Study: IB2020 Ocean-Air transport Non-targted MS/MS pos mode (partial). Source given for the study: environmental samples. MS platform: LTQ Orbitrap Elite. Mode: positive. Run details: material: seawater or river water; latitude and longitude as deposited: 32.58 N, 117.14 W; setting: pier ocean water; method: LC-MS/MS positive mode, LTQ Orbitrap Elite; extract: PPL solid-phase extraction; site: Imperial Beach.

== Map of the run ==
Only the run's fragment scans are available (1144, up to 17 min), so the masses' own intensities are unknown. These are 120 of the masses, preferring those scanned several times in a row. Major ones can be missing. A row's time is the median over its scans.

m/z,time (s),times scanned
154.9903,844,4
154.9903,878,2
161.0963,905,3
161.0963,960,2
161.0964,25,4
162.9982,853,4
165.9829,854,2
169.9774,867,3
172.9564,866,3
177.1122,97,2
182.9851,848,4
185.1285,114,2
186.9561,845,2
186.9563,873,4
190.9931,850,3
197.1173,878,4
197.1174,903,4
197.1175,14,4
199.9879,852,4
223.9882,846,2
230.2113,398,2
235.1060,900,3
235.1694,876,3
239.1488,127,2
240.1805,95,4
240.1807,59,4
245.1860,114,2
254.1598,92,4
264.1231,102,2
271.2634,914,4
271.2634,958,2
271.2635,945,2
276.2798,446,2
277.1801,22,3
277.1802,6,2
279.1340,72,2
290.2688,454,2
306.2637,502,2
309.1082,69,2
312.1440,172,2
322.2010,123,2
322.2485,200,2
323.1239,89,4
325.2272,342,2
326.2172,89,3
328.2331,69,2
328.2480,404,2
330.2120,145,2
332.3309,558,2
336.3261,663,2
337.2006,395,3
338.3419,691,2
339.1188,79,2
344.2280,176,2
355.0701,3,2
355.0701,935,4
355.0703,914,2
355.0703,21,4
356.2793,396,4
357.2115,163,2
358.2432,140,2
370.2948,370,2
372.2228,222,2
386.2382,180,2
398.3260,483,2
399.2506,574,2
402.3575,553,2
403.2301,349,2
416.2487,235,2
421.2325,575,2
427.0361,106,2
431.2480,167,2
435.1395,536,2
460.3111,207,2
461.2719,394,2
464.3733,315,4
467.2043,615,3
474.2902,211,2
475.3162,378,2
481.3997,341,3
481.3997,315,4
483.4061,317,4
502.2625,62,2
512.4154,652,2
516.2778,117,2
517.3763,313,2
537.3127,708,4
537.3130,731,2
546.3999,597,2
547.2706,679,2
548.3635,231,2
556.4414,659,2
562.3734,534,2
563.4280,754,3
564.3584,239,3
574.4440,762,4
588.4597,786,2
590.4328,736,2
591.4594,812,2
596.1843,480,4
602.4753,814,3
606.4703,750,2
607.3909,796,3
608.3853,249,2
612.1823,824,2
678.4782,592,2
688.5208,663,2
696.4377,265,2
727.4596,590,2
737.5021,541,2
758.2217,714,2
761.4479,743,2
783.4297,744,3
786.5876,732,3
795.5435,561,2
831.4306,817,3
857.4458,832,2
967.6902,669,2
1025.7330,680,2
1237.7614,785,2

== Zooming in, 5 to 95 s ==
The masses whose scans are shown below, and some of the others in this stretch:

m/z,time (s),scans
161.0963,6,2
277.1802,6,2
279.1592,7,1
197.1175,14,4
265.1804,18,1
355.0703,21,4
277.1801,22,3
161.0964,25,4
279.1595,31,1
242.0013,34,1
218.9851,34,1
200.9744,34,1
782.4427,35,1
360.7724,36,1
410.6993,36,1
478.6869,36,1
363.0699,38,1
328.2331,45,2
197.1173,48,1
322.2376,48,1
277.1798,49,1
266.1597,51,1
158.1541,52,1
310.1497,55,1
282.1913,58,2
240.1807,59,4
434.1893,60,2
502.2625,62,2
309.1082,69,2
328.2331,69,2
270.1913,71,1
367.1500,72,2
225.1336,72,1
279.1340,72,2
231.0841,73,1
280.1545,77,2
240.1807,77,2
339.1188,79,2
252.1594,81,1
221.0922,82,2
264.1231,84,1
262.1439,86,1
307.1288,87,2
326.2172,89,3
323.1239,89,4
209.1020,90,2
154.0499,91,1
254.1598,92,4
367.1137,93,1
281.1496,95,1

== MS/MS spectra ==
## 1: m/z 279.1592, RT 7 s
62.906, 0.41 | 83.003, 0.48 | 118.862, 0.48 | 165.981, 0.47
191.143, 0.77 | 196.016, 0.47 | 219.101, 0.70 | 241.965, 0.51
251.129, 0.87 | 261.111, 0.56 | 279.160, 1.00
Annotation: Composition C16H23O4+; not identified further. This scan alone may not settle the call.

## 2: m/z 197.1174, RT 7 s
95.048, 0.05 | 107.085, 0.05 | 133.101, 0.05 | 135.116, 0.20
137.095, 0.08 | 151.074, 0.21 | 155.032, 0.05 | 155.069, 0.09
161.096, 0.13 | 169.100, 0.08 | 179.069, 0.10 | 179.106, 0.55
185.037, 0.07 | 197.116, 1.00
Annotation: [M+H]+ of C11H16O3; best candidate, uncertain: Loliolide, CC1(C)CC(O)CC2(C)OC(=O)C=C12. Estimated probability 0.59.
Chance of each structure for C11H16O3 [M+H]+:
  Loliolide, CC1(C)CC(O)CC2(C)OC(=O)C=C12 59%
  something else 41%
Fragment ions:
  95.048 C6H7O+
  107.085 C8H11+ loss of C3H6O3
  133.101 C10H13+ loss of CH2O2 + H2O
  135.116 C10H15+ loss of CH2O3
  137.095 C9H13O+ loss of C2H4O2
  151.074 C9H11O2+ loss of C2H6O
  155.069 C8H11O3+ loss of C3H6
  161.096 C11H13O+ loss of 2 H2O
  179.106 C11H15O2+ loss of H2O
  197.116 C11H17O3+ (precursor)

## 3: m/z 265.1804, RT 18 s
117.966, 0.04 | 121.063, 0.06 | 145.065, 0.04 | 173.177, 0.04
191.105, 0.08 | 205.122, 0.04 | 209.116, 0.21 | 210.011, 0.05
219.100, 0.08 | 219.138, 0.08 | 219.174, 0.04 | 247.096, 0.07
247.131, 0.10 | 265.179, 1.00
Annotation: Composition C16H25O3+; not identified further. This scan alone may not settle the call. Estimated probability 0.96.
Fragment ions:
  121.063 C8H9O+
  145.065 C10H9O+
  191.105 C12H15O2+ loss of C4H10O
  205.122 C13H17O2+ loss of C3H8O
  209.116 C12H17O3+ loss of C4H8
  219.174 C15H23O+ loss of CH2O2
  265.179 C16H25O3+ (precursor)

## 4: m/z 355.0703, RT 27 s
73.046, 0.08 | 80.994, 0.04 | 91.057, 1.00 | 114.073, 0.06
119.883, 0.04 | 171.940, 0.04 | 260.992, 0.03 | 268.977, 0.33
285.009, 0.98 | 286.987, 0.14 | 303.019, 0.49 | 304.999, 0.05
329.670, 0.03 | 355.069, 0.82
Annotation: Likely siloxane background ion. This scan alone may not settle the call. Estimated probability 0.93.

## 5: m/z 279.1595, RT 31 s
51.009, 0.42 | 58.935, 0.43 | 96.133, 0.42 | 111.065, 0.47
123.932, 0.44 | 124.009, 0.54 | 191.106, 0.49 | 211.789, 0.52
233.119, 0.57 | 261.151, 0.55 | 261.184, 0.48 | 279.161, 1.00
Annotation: Composition C16H23O4+; not identified further. This scan alone may not settle the call.

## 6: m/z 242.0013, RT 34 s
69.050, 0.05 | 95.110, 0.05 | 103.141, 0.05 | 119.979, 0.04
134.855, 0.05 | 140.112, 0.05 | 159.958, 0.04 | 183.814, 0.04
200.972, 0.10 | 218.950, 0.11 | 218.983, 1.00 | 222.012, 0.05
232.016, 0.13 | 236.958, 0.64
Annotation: Likely inorganic or metal-containing ion. Estimated probability 0.80.

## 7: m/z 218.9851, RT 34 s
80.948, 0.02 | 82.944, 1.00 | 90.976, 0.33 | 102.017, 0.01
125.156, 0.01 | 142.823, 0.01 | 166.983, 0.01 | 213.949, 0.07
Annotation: Likely inorganic or metal-containing ion. Estimated probability 0.80.

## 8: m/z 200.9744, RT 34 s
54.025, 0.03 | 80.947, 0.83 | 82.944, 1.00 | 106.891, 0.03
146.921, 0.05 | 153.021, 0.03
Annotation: Likely inorganic or metal-containing ion. Estimated probability 0.65.

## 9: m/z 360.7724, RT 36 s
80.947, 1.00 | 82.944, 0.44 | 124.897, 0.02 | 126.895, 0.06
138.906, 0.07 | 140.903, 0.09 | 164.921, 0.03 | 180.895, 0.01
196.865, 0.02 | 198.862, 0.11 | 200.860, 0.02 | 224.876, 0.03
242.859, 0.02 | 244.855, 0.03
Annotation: Likely inorganic or metal-containing ion. Estimated probability 0.80.

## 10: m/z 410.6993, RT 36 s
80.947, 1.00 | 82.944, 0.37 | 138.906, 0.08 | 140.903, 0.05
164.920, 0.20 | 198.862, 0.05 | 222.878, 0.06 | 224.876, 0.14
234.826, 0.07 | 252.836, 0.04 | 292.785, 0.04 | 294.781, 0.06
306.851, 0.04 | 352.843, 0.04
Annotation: Likely inorganic or metal-containing ion. Estimated probability 0.80.

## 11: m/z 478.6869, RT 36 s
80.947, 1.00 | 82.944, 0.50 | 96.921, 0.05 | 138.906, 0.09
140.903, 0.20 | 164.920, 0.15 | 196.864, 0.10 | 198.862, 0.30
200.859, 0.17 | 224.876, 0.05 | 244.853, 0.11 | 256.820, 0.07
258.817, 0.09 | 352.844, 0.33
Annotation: Likely inorganic or metal-containing ion. Estimated probability 0.80.

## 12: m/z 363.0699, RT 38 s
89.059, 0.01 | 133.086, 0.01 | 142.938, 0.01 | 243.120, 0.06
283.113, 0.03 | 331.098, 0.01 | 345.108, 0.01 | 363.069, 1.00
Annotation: Mass differences fit SO3 to 283.113. Fragments with one fitting formula: 133.086 C6H13O3+, 89.059 C4H9O2+.

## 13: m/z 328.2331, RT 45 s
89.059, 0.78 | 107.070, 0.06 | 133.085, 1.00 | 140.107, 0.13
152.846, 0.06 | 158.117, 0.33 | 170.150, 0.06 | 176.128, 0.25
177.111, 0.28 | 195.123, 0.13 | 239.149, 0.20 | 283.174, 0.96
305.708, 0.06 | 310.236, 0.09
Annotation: Tentative composition C14H34NO7+. Estimated probability 0.90.
Fragment ions:
  89.059 C4H9O2+
  107.070 C4H11O3+
  133.085 C6H13O3+
  158.117 C8H16NO2+
  176.128 C8H18NO3+
  177.111 C8H17O4+
  283.174 C12H27O7+ loss of C2H7N

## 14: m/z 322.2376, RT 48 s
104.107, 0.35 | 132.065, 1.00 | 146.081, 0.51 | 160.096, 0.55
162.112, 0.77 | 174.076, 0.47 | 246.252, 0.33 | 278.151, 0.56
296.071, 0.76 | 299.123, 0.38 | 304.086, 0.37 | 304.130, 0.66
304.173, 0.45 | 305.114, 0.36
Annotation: Composition C19H32NO3+; not identified further.

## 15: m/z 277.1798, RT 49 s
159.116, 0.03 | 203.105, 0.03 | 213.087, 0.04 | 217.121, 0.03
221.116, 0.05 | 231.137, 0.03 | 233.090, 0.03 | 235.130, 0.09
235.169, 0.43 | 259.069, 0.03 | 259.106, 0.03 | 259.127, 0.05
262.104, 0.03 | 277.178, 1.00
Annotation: Likely formula C17H24O3 ([M+H]+, ion C17H25O3+). Estimated probability 0.78.
Fragment ions:
  159.116 C12H15+
  217.121 C14H17O2+ loss of C3H8O
  221.116 C13H17O3+ loss of C4H8
  231.137 C15H19O2+ loss of C2H6O
  235.169 C15H23O2+ loss of C2H2O
  277.178 C17H25O3+ (precursor)

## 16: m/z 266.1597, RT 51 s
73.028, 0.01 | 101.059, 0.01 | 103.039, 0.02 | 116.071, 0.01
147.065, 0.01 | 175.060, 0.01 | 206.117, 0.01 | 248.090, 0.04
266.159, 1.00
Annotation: Fragments with one fitting formula: 147.065 C6H11O4+, 116.071 C5H10NO2+, 103.039 C4H7O3+, 101.059 C5H9O2+, 73.028 C3H5O2+.

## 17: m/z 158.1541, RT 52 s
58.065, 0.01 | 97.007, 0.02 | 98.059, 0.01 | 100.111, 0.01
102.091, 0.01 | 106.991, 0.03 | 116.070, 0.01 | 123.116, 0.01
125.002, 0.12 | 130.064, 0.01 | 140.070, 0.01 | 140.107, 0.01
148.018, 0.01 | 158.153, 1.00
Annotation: Likely formula C9H19NO ([M+H]+, ion C9H20NO+).

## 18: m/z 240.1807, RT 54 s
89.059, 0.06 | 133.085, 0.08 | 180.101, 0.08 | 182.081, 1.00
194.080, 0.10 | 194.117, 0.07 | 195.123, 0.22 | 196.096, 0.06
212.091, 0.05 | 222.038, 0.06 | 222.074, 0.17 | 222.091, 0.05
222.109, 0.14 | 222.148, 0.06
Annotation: Composition C10H26NO5+; not identified further. This scan alone may not settle the call.

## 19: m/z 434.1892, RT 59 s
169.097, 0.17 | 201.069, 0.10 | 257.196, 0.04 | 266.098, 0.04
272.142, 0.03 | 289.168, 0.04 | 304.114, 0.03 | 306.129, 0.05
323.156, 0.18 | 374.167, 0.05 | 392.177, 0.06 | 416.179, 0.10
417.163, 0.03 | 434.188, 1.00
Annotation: Mass differences fit C2H2O to 392.177, C2H4O2 to 374.167. Formula candidates: C25H28N3O2S+, score 0.62; C19H29N3NaO7+, score 0.15. The first would be C25H27N3O2S as [M+H]+. Under C25H28N3O2S+: assigned product ions: 417.163 C25H25N2O2S+, 392.177 C23H26N3OS+, 374.167 C23H24N3S+, 323.156 C20H23N2S+, 306.129 C20H20NS+, 304.114 C20H18NS+, 289.168 C20H21N2+, 266.098 C17H16NS+, 169.097 C8H13N2O2+.

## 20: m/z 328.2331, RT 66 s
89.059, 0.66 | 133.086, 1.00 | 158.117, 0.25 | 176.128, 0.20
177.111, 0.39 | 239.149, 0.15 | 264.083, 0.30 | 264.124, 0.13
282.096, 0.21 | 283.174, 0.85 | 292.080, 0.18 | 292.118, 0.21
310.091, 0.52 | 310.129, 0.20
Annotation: Tentative composition C14H34NO7+. Estimated probability 0.58.
Fragment ions:
  89.059 C4H9O2+
  133.086 C6H13O3+
  158.117 C8H16NO2+
  176.128 C8H18NO3+
  177.111 C8H17O4+
  239.149 C10H23O6+ loss of C4H11NO
  283.174 C12H27O7+ loss of C2H7N

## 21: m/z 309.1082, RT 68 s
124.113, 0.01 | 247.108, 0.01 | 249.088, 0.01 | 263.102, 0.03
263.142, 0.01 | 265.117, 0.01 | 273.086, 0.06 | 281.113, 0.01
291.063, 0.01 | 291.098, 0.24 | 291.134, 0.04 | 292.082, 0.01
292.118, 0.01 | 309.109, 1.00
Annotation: Composition C14H17N2O6+; not identified further. This scan alone may not settle the call.

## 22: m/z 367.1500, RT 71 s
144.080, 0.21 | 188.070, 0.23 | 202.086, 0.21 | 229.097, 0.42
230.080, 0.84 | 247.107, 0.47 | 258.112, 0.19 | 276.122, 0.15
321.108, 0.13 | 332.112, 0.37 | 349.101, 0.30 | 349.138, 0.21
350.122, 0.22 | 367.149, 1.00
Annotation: [M+H]+ of C17H22N2O7; best candidate, uncertain: Tryptophan 2-C-mannoside, NC(Cc1c(C2OC(CO)C(O)C(O)C2O)[nH]c2ccccc12)C(=O)O. Estimated probability 0.60.
Chance of each structure for C17H22N2O7 [M+H]+:
  Tryptophan 2-C-mannoside, NC(Cc1c(C2OC(CO)C(O)C(O)C2O)[nH]c2ccccc12)C(=O)O 60%
  O=C(O)C1Cc2c([nH]c3ccccc23)C(C(O)C(O)C(O)C(O)CO)N1 10%
  1-beta-D-Glucopyranosyl-L-tryptophan, NC(Cc1cn(C2OC(CO)C(O)C(O)C2O)c2ccccc12)C(=O)O 6%
  something else 24%
Fragment ions:
  144.080 C10H10N+
  188.070 C11H10NO2+
  202.086 C12H12NO2+
  229.097 C13H13N2O2+
  230.080 C13H12NO3+
  247.107 C13H15N2O3+
  258.112 C15H16NO3+
  276.122 C15H18NO4+ loss of C2H5NO3
  332.112 C17H18NO6+ loss of H2O + NH3
  349.138 C17H21N2O6+ loss of H2O
  350.122 C17H20NO7+ loss of NH3
  367.149 C17H23N2O7+ (precursor)

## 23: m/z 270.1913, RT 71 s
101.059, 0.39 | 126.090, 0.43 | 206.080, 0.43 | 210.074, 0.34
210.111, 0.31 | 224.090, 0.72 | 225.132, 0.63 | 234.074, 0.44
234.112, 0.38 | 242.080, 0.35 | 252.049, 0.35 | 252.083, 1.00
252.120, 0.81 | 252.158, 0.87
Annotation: Mass differences fit C2H7N to 225.132.

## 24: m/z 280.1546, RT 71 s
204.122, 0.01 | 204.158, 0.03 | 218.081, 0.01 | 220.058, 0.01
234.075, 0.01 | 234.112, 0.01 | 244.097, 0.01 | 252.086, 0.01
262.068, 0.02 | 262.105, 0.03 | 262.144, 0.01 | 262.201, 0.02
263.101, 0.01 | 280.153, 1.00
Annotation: Tentative composition C15H22NO4+. This scan alone may not settle the call.

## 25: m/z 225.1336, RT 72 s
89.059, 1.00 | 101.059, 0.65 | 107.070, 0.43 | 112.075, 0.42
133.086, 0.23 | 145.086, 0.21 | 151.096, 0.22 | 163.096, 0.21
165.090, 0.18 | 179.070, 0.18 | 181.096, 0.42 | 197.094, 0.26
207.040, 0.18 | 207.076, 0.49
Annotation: Fragments with one fitting formula: 165.090 C10H13O2+, 163.096 C7H15O4+, 133.086 C6H13O3+, 112.075 C6H10NO+, 107.070 C4H11O3+, 89.059 C4H9O2+.

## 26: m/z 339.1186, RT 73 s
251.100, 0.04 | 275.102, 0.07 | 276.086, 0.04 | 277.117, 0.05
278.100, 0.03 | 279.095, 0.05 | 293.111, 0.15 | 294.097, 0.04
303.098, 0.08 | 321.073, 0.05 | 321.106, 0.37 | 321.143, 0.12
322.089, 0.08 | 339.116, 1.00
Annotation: Likely formula C15H18N2O7 ([M+H]+, ion C15H19N2O7+). Estimated probability 0.84.
Fragment ions:
  275.102 C14H15N2O4+ loss of CH2O2 + H2O
  276.086 C14H14NO5+ loss of CH5NO2
  277.117 C14H17N2O4+ loss of CH2O3
  278.100 C14H16NO5+ loss of CH3NO2
  293.111 C14H17N2O5+ loss of CH2O2
  294.097 C14H16NO6+ loss of CH3NO
  321.106 C15H17N2O6+ loss of H2O
  339.116 C15H19N2O7+ (precursor)

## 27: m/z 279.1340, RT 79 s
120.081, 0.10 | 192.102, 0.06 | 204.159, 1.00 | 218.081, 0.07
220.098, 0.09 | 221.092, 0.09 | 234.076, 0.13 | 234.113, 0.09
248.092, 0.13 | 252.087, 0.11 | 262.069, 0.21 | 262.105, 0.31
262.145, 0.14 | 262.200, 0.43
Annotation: Mass differences fit CH5N to 248.092, C2H7N to 234.076. Fragments with one fitting formula: 120.081 C8H10N+.

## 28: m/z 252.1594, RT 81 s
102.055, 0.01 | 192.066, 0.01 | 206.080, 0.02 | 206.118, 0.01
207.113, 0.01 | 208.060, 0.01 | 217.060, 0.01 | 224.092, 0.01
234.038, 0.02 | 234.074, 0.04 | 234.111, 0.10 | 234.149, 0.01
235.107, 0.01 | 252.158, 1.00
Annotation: Tentative composition C14H22NO3+. This spectrum alone may not be enough to confirm it.

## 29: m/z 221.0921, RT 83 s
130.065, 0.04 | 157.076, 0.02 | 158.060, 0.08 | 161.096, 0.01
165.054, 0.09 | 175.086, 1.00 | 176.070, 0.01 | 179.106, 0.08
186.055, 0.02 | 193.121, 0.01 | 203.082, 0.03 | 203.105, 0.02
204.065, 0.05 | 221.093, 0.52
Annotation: [M+H]+ of C11H12N2O3; best candidate, uncertain: Oxindolylalanine, NC(CC1C(=O)Nc2ccccc21)C(=O)O. Estimated probability 0.62.
Chance of each structure for C11H12N2O3 [M+H]+:
  Oxindolylalanine, NC(CC1C(=O)Nc2ccccc21)C(=O)O 62%
  O=C(O)C1CC2c3ccccc3NOC2N1 4%
  2-(3-amino-2-oxo-3,4-dihydro-1H-quinolin-4-yl)acetic acid, NC1C(=O)Nc2ccccc2C1CC(=O)O 4%
  O=C(O)C1CC2(O)c3ccccc3NC2N1 3%
  something else 27%
Fragment ions:
  130.065 C9H8N+ loss of C2H5NO3
  158.060 C10H8NO+ loss of CH5NO2
  165.054 C9H9O3+ loss of C2H4N2
  175.086 C10H11N2O+ loss of CH2O2
  204.065 C11H10NO3+ loss of NH3
  221.093 C11H13N2O3+ (precursor)

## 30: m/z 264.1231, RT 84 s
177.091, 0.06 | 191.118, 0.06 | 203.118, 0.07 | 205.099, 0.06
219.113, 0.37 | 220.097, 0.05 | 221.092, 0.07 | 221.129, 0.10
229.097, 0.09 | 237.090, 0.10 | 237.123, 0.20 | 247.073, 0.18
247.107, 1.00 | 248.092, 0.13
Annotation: Probably not a sample metabolite as such: calcium adduct ion, CaC8H22N3O4+. Estimated probability 0.60.

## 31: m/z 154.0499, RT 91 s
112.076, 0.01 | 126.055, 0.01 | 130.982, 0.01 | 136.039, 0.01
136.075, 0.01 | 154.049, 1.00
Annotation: Likely formula C7H7NO3 ([M+H]+, ion C7H8NO3+).

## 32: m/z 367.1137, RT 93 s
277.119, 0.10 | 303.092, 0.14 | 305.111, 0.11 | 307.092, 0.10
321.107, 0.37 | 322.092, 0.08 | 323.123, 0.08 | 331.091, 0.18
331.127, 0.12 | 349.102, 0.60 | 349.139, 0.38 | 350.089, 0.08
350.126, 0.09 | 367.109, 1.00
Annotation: Mass differences fit H2O to 349.102, 2 H2O to 331.091, CH2O2 to 321.107, C2H4O2 to 307.092.

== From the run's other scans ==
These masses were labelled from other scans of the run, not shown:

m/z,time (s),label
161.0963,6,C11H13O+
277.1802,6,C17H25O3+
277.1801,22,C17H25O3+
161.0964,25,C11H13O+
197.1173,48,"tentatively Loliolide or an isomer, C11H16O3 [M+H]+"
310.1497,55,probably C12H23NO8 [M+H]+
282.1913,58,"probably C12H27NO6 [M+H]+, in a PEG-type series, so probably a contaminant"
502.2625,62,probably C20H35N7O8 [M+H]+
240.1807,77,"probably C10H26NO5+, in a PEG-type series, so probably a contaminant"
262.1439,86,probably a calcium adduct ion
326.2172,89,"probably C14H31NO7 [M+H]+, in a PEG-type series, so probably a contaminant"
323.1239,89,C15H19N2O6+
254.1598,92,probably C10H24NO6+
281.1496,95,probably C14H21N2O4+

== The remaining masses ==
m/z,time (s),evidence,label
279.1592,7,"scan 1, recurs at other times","probably C16H23O4+ (perhaps background, or a peak's tail)"
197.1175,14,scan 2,"tentatively Loliolide, C11H16O3 [M+H]+"
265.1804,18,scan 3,probably C16H25O3+
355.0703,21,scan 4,probably a siloxane background ion
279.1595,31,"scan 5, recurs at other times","probably C16H23O4+ (perhaps background, or a peak's tail)"
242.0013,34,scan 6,probably an inorganic or metal-containing ion
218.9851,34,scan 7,probably an inorganic or metal-containing ion
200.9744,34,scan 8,probably an inorganic or metal-containing ion
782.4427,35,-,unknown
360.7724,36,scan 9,probably an inorganic or metal-containing ion
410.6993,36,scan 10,probably an inorganic or metal-containing ion
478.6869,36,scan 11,probably an inorganic or metal-containing ion
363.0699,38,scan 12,unknown
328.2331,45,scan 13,tentatively C14H34NO7+
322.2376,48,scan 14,probably C19H32NO3+
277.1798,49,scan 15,probably C17H24O3 [M+H]+
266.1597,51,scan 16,unknown
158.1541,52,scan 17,probably C9H19NO [M+H]+
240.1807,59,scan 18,probably C10H26NO5+
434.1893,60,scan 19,unknown
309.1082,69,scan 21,probably C14H17N2O6+
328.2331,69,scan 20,tentatively C14H34NO7+
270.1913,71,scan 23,unknown
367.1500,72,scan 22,"tentatively Tryptophan 2-C-mannoside, C17H22N2O7 [M+H]+"
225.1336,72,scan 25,unknown
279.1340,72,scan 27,unknown
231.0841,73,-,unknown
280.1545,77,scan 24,tentatively C15H22NO4+
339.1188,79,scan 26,probably C15H18N2O7 [M+H]+
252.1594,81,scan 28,tentatively C14H22NO3+
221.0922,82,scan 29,"tentatively Oxindolylalanine, C11H12N2O3 [M+H]+"
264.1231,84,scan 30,probably a calcium adduct ion
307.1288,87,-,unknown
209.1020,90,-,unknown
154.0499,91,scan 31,probably C7H7NO3 [M+H]+
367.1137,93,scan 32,unknown